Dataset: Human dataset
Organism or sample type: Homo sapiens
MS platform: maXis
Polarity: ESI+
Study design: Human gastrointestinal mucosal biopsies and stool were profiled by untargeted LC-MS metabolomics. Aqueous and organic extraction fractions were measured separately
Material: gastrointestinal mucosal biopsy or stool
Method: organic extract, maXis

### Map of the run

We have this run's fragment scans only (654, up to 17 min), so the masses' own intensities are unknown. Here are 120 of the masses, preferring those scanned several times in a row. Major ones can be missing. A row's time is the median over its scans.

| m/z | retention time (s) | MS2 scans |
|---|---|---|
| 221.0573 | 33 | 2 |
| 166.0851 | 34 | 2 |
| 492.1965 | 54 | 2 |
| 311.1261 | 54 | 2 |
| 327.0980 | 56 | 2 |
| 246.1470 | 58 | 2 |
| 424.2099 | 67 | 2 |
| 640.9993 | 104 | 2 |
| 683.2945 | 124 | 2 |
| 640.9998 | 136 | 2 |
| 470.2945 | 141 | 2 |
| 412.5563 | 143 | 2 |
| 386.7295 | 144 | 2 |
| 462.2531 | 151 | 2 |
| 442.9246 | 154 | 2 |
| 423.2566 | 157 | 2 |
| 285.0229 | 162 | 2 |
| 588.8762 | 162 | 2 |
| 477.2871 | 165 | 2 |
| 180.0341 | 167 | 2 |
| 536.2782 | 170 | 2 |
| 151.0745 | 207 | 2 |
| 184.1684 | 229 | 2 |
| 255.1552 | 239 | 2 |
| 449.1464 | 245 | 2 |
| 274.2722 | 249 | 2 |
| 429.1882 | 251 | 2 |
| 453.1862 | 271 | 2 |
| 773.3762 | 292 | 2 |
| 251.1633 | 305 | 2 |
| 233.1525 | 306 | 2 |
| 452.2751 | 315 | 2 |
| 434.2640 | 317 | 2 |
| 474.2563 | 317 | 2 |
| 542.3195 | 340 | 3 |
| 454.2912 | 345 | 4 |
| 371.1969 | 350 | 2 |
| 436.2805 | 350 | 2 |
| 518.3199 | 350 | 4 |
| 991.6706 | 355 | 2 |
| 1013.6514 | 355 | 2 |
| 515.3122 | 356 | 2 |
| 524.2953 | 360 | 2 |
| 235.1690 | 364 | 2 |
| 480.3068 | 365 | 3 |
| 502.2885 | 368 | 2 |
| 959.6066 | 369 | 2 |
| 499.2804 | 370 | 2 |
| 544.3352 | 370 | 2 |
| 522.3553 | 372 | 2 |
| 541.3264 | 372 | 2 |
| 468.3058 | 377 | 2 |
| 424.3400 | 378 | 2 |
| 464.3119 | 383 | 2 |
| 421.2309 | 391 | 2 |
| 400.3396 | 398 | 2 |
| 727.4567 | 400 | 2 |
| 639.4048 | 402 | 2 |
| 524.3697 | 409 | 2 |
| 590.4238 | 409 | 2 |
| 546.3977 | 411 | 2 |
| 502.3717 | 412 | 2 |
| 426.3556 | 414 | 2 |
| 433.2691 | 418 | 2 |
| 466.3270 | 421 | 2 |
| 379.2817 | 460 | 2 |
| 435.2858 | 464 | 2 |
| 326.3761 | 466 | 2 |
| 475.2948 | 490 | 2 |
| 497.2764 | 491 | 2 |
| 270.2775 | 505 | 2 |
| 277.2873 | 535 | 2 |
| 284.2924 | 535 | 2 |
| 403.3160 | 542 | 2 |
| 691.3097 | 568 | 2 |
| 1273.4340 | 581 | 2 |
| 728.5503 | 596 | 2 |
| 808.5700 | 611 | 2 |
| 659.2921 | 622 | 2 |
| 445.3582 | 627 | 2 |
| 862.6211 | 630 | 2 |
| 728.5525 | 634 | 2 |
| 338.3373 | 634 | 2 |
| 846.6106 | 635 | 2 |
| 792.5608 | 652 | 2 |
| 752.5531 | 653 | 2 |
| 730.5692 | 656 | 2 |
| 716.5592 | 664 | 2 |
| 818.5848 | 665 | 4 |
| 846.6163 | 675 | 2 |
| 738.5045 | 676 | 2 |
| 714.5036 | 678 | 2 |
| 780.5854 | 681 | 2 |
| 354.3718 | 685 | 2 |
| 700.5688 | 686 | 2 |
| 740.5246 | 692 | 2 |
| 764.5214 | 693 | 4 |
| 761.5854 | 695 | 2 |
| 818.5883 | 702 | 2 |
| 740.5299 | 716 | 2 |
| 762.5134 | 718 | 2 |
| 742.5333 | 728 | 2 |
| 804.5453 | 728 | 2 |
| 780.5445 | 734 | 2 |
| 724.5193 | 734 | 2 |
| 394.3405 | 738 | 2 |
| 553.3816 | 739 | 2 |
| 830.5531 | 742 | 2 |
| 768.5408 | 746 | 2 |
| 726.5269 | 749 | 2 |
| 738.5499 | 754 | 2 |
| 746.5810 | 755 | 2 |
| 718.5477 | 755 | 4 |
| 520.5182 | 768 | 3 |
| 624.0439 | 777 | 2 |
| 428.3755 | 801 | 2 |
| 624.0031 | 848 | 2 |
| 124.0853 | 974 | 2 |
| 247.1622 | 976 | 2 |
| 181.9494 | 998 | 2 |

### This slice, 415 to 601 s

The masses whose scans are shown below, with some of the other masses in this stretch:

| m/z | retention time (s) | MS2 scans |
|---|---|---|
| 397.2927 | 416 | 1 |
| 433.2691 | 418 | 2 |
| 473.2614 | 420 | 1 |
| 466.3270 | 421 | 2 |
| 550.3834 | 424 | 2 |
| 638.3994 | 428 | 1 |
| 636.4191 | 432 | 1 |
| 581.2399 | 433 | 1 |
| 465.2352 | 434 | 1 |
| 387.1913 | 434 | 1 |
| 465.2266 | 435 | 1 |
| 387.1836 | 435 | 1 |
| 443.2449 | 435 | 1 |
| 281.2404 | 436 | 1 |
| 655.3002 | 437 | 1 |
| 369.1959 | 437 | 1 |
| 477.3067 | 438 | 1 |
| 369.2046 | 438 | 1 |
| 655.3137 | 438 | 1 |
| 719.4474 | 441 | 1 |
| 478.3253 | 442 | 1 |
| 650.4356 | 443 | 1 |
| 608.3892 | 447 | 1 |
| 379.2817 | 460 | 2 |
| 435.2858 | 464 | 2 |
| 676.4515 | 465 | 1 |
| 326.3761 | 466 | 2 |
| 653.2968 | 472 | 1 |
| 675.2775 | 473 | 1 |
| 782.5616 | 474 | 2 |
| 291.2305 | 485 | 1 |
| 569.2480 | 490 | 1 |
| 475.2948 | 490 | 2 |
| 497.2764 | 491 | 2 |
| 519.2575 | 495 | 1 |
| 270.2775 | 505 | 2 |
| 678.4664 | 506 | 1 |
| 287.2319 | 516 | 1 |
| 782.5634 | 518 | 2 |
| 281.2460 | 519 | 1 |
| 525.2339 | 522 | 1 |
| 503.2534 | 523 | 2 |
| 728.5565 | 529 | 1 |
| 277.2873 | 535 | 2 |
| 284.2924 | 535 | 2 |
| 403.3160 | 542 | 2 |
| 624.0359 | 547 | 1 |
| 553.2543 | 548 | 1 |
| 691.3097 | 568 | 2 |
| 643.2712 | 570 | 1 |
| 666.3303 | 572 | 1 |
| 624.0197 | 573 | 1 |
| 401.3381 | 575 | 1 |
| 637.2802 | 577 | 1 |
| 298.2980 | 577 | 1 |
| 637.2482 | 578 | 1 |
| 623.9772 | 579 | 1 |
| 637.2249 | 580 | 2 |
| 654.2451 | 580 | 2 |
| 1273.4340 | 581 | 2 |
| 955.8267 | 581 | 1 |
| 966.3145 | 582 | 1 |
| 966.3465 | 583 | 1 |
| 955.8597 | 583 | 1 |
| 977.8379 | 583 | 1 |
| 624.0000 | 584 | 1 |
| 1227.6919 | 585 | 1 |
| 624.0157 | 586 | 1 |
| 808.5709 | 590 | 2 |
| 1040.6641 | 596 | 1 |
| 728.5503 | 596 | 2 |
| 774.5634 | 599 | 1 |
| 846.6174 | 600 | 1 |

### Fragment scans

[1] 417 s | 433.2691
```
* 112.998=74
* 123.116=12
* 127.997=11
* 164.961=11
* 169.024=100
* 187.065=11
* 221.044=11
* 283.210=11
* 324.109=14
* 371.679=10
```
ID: Best ion formula, uncertain: C22H42O6P+. A better scan would help confirm this. (p = 0.71).
Ranked candidates for C22H41O6P [M+H]+:
- 0.15 CCCCCCCCC=CCCCCCCCC(=O)OCC1COP(=O)(OC)O1
- 0.85 not listed

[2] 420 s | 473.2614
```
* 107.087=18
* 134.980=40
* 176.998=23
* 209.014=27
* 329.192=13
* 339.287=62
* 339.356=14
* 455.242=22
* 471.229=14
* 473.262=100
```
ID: Composition C22H43NaO7P+; not identified further. A better scan would help confirm this.

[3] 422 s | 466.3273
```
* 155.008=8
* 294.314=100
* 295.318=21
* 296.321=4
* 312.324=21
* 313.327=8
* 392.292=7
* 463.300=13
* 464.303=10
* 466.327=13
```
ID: Likely formula C23H48NO6P ([M+H]+, ion C23H49NO6P+). (p = 0.97).
Ranked candidates for C23H48NO6P [M+H]+:
- 0.09 CCCCCCCCC=CCCCCCCCCNCCOP(=O)(O)OCC(O)CO (in silico)
- 0.91 not listed

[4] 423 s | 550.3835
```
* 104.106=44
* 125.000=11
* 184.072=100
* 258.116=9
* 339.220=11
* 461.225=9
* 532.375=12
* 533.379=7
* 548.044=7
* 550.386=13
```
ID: [M+H]+ of LPC 20:1, C28H56NO7P (rule-based lipid annotation).

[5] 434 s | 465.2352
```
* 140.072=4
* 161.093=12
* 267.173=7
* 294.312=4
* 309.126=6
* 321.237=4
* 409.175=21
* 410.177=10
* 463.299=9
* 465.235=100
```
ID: Best ion formula, uncertain: C25H34N2NaO5+. Another ion of the same compound would help confirm this.

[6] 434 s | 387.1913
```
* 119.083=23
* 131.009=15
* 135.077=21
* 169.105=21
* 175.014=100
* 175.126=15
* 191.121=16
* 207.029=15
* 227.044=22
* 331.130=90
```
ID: Best ion formula, uncertain: C21H27N2O5+. A better scan would help confirm this.

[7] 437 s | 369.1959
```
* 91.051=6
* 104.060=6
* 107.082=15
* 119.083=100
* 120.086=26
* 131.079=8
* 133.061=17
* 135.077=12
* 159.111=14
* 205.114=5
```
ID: Best ion formula, uncertain: C22H26FN2O2+. A better scan would help confirm this.

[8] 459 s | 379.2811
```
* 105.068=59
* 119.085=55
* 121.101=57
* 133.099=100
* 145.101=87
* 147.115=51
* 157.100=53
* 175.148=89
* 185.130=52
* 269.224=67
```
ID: Composition C23H39O4+; not identified further. A better scan would help confirm this. (p = 0.98)

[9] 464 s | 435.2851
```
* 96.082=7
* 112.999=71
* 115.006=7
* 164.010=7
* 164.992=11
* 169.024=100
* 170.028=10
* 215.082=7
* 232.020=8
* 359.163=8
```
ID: Best ion formula, uncertain: C22H44O6P+. A better scan would help confirm this. (p = 0.69)

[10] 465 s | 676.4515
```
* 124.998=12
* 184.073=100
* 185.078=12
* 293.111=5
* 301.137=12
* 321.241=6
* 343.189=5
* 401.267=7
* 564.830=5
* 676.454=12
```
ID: Best ion formula, uncertain: C35H67NO9P+.

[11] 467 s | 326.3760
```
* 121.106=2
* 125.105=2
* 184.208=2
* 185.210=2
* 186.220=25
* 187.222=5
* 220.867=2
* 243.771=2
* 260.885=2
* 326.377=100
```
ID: Tentatively Didecyl-dimethylammonium, CCCCCCCCCC[N+](C)(C)CCCCCCCCCC or a related isomer (C22H48N, [M]+). (p = 0.58)

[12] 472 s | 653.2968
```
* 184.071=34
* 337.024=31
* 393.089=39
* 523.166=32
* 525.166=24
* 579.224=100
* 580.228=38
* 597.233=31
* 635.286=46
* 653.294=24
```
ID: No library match. No formula scored well. Neutral losses: H2O to 635.286, C4H8 to 597.233.

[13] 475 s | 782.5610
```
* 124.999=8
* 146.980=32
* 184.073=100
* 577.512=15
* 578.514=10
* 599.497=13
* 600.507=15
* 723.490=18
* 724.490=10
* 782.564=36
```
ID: Best ion formula, uncertain: C42H82NNaO8P+. (p = 0.89)

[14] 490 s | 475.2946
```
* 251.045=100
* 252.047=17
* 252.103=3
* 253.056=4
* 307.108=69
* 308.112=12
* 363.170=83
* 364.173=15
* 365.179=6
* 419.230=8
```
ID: Likely formula C28H43O4P ([M+H]+, ion C28H44O4P+). (p = 0.88) Class: Organic phosphoric acids and derivatives.

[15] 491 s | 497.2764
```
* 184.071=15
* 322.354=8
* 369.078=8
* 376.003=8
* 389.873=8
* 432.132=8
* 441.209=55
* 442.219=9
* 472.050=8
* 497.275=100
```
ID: Appears at about the same time as scan 14, and together they fit one molecule, C28H43O4P, as [M+H]+ there and [M+Na]+ here. That would make the ion C28H43NaO4P+.

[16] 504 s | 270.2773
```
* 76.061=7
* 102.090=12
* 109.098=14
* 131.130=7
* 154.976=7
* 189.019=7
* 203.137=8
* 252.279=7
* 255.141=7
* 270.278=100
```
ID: Best ion formula, uncertain: C17H36NO+. A better scan would help confirm this.

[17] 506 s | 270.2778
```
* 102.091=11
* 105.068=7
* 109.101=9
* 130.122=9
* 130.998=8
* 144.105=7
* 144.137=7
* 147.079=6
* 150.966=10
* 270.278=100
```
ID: Best ion formula, uncertain: C17H36NO+.

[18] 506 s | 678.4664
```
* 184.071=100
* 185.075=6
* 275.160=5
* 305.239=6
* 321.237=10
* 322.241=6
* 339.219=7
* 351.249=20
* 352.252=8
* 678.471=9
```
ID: Best ion formula, uncertain: C35H69NO9P+. (p = 0.52)

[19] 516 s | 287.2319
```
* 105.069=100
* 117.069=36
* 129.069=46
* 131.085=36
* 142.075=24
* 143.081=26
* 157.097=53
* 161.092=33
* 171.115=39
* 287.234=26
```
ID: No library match. Tentative formulas, best first: C15H31N2O3+, score 0.60. Top candidate: [M+H]+ of C15H30N2O3.

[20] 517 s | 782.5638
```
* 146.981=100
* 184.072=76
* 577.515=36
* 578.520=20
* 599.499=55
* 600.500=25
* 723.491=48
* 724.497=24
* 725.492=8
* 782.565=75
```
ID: Likely formula C42H82NO8P ([M+Na]+, ion C42H82NNaO8P+). (p = 0.95)

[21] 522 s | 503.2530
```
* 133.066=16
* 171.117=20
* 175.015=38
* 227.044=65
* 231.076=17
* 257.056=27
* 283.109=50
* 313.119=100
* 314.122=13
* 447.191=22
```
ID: Best ion formula, uncertain: C28H40O6P+. (p = 0.52)

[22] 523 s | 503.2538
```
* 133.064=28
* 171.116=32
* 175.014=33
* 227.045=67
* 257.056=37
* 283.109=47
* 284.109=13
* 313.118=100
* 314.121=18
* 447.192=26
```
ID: Best ion formula, uncertain: C28H40O6P+. (p = 0.52)

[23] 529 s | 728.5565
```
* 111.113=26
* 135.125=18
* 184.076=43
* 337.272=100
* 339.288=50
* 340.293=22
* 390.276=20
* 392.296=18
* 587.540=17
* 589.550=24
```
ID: Best ion formula, uncertain: C41H79NO7P+.

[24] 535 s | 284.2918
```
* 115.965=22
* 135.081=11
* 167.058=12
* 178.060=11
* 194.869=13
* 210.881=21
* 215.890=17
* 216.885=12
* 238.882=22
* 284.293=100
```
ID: Best ion formula, uncertain: C18H38NO+. A better scan would help confirm this. Some main peaks are unassigned, so the spectrum may be mixed.

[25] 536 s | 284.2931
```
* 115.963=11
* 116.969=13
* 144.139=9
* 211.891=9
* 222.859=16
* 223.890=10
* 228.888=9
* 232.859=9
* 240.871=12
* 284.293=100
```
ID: Best ion formula, uncertain: C18H38NO+.

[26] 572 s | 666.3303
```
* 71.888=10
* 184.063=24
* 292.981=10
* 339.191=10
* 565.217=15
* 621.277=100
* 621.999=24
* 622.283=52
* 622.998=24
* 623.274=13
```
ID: Best ion formula, uncertain: C36H41FN9O3+. A better scan would help confirm this.

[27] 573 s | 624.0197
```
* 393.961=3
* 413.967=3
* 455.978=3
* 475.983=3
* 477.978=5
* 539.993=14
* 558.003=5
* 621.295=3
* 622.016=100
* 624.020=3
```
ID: Reads as inorganic or metal-containing ion. A better scan would help confirm this. (p = 0.78)

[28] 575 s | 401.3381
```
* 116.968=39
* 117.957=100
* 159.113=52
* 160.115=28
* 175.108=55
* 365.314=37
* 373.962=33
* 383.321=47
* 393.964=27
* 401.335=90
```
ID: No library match. No formula scored well. Neutral losses: 2 H2O to 365.314.

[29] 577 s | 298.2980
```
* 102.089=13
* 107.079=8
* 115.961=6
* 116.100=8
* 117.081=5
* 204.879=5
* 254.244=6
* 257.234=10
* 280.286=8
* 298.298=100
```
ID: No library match. No formula scored well. Neutral losses: H2O to 280.286.

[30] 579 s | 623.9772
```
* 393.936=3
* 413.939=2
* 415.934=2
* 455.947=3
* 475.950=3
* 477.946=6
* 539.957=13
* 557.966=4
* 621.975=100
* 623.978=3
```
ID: Reads as inorganic or metal-containing ion. (p = 0.80)

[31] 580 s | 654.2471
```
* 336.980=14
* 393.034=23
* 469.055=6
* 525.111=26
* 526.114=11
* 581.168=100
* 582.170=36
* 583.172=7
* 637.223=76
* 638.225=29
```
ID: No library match. Tentative formulas, best first: C30H44N3O9S2+, score 0.09. Neutral losses: NH3 to 637.223.

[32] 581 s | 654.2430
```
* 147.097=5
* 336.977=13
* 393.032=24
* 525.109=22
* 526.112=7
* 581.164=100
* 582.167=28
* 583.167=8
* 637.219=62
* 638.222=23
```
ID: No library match. Tentative formulas, best first: C33H40N3O9S+, score 0.10.

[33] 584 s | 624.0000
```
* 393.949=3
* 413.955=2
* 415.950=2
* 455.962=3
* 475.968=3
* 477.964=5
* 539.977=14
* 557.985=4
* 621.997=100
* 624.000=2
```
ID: Reads as inorganic or metal-containing ion. (p = 0.80)

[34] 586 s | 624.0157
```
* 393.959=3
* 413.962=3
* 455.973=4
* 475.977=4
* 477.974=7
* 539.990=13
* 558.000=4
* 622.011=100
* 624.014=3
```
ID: Reads as inorganic or metal-containing ion. (p = 0.80)

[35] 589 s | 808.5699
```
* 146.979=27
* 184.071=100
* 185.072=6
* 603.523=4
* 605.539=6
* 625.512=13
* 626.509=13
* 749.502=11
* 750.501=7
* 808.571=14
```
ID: Best ion formula, uncertain: C42H83NO11P+. A better scan would help confirm this. (p = 0.61).
Ranked candidates:
- 0.25 CCCCCCCCCCCCCCCC(=O)OCC(COP(=O)([O-])OCC[N+](C)(C)C)OC(=O)CCCCCCCC1OOC(CCCCCCCC)O1 as [M+H]+
- 0.03 CCCCCCCCCCCCCCCC(=O)OCC(COP(=O)(O)OCC[N+](C)(C)C)OC(=O)CCCCCCCC1OOOC1CCCCCCCC as [M]+
- 0.72 not listed

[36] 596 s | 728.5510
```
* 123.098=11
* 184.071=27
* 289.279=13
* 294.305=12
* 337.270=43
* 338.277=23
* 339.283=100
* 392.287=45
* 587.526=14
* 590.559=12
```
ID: Best ion formula, uncertain: C41H79NO7P+.

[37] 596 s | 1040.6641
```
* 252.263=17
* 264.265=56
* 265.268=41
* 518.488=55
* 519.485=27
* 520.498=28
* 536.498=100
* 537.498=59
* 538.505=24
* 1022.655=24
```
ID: Best ion formula, uncertain: C52H98NO19+. A better scan would help confirm this. Some main peaks are unassigned, so the spectrum may be mixed.

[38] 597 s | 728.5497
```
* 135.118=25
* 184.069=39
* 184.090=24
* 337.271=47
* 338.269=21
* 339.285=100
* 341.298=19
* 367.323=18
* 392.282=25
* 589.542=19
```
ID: Best ion formula, uncertain: C41H79NO7P+. A better scan would help confirm this.

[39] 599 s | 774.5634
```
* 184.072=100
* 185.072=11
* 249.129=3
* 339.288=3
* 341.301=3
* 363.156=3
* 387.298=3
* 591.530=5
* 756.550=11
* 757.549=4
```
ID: Probably PC 34:2;O, C42H80NO9P, as [M+H]+. A better scan would help confirm this. (p = 0.70)

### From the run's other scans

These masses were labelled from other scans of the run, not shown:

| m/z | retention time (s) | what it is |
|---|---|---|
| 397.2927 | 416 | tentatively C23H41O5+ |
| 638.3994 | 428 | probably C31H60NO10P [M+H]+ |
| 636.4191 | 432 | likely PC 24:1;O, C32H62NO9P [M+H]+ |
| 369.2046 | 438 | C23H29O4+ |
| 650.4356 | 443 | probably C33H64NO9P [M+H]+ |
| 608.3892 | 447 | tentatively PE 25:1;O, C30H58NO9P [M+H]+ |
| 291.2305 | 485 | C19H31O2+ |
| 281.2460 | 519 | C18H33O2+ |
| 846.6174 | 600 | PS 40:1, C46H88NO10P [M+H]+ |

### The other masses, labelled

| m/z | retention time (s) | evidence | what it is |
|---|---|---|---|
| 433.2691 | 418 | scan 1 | tentatively C22H42O6P+ |
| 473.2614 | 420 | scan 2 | probably C22H43NaO7P+ |
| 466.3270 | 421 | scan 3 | probably C23H48NO6P [M+H]+ |
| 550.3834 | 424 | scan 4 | LPC 20:1, C28H56NO7P [M+H]+ |
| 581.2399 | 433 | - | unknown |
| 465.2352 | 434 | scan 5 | tentatively C25H34N2NaO5+ |
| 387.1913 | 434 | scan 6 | tentatively C21H27N2O5+ |
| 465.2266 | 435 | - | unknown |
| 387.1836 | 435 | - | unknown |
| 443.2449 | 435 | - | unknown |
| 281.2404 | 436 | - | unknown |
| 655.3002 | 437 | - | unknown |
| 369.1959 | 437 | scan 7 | tentatively C22H26FN2O2+ |
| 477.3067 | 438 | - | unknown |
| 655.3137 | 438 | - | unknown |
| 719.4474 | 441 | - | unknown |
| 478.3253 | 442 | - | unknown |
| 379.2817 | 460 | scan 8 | probably C23H39O4+ |
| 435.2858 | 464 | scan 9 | tentatively C22H44O6P+ |
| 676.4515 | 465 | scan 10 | tentatively C35H67NO9P+ |
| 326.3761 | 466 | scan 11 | tentatively Didecyl-dimethylammonium or an isomer, C22H48N [M]+, usually a lab contaminant |
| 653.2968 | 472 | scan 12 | unknown |
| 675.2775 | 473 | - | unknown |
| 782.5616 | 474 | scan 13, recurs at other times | tentatively C42H82NNaO8P+ (perhaps background, or a peak's tail) |
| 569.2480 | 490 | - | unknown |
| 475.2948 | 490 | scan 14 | probably C28H43O4P [M+H]+ |
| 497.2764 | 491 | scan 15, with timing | probably [M+Na]+ of the molecule that gives 475.2948 (C28H43O4P) |
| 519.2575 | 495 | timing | probably [M+2Na-H]+ of the molecule that gives 475.2948 (C28H43O4P) |
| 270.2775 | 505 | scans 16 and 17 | tentatively C17H36NO+ |
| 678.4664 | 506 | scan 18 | tentatively C35H69NO9P+ |
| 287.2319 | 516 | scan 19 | unknown |
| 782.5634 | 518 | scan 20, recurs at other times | probably C42H82NO8P [M+Na]+ (perhaps background, or a peak's tail) |
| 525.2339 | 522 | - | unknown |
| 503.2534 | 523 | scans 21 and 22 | tentatively C28H40O6P+ |
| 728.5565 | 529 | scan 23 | tentatively C41H79NO7P+ |
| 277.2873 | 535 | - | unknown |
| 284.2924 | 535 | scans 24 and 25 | tentatively C18H38NO+ (the spectrum may be mixed) |
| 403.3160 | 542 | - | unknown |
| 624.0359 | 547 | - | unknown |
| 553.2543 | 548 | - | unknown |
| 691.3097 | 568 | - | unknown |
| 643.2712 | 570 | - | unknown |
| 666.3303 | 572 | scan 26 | tentatively C36H41FN9O3+ |
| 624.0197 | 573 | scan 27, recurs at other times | probably an inorganic or metal-containing ion (perhaps background, or a peak's tail) |
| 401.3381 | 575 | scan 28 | unknown |
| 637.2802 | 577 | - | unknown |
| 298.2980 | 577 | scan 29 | unknown |
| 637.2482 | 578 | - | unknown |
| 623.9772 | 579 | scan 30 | probably an inorganic or metal-containing ion |
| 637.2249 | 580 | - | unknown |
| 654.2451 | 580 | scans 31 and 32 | unknown |
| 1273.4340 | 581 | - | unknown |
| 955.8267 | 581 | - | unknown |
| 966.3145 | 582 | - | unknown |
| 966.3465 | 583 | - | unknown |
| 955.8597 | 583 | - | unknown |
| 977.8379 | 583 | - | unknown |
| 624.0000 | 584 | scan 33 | probably an inorganic or metal-containing ion |
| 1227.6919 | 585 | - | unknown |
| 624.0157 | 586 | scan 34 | probably an inorganic or metal-containing ion |
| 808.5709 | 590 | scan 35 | tentatively C42H83NO11P+ |
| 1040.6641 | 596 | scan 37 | tentatively C52H98NO19+ (the spectrum may be mixed) |
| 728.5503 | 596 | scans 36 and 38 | tentatively C41H79NO7P+ |
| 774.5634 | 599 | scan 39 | likely PC 34:2;O, C42H80NO9P [M+H]+ |

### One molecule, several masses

- At 490 s, 3 masses probably come from one molecule, C28H43O4P: 475.2948 [M+H]+, 497.2764 [M+Na]+ and 519.2575 [M+2Na-H]+.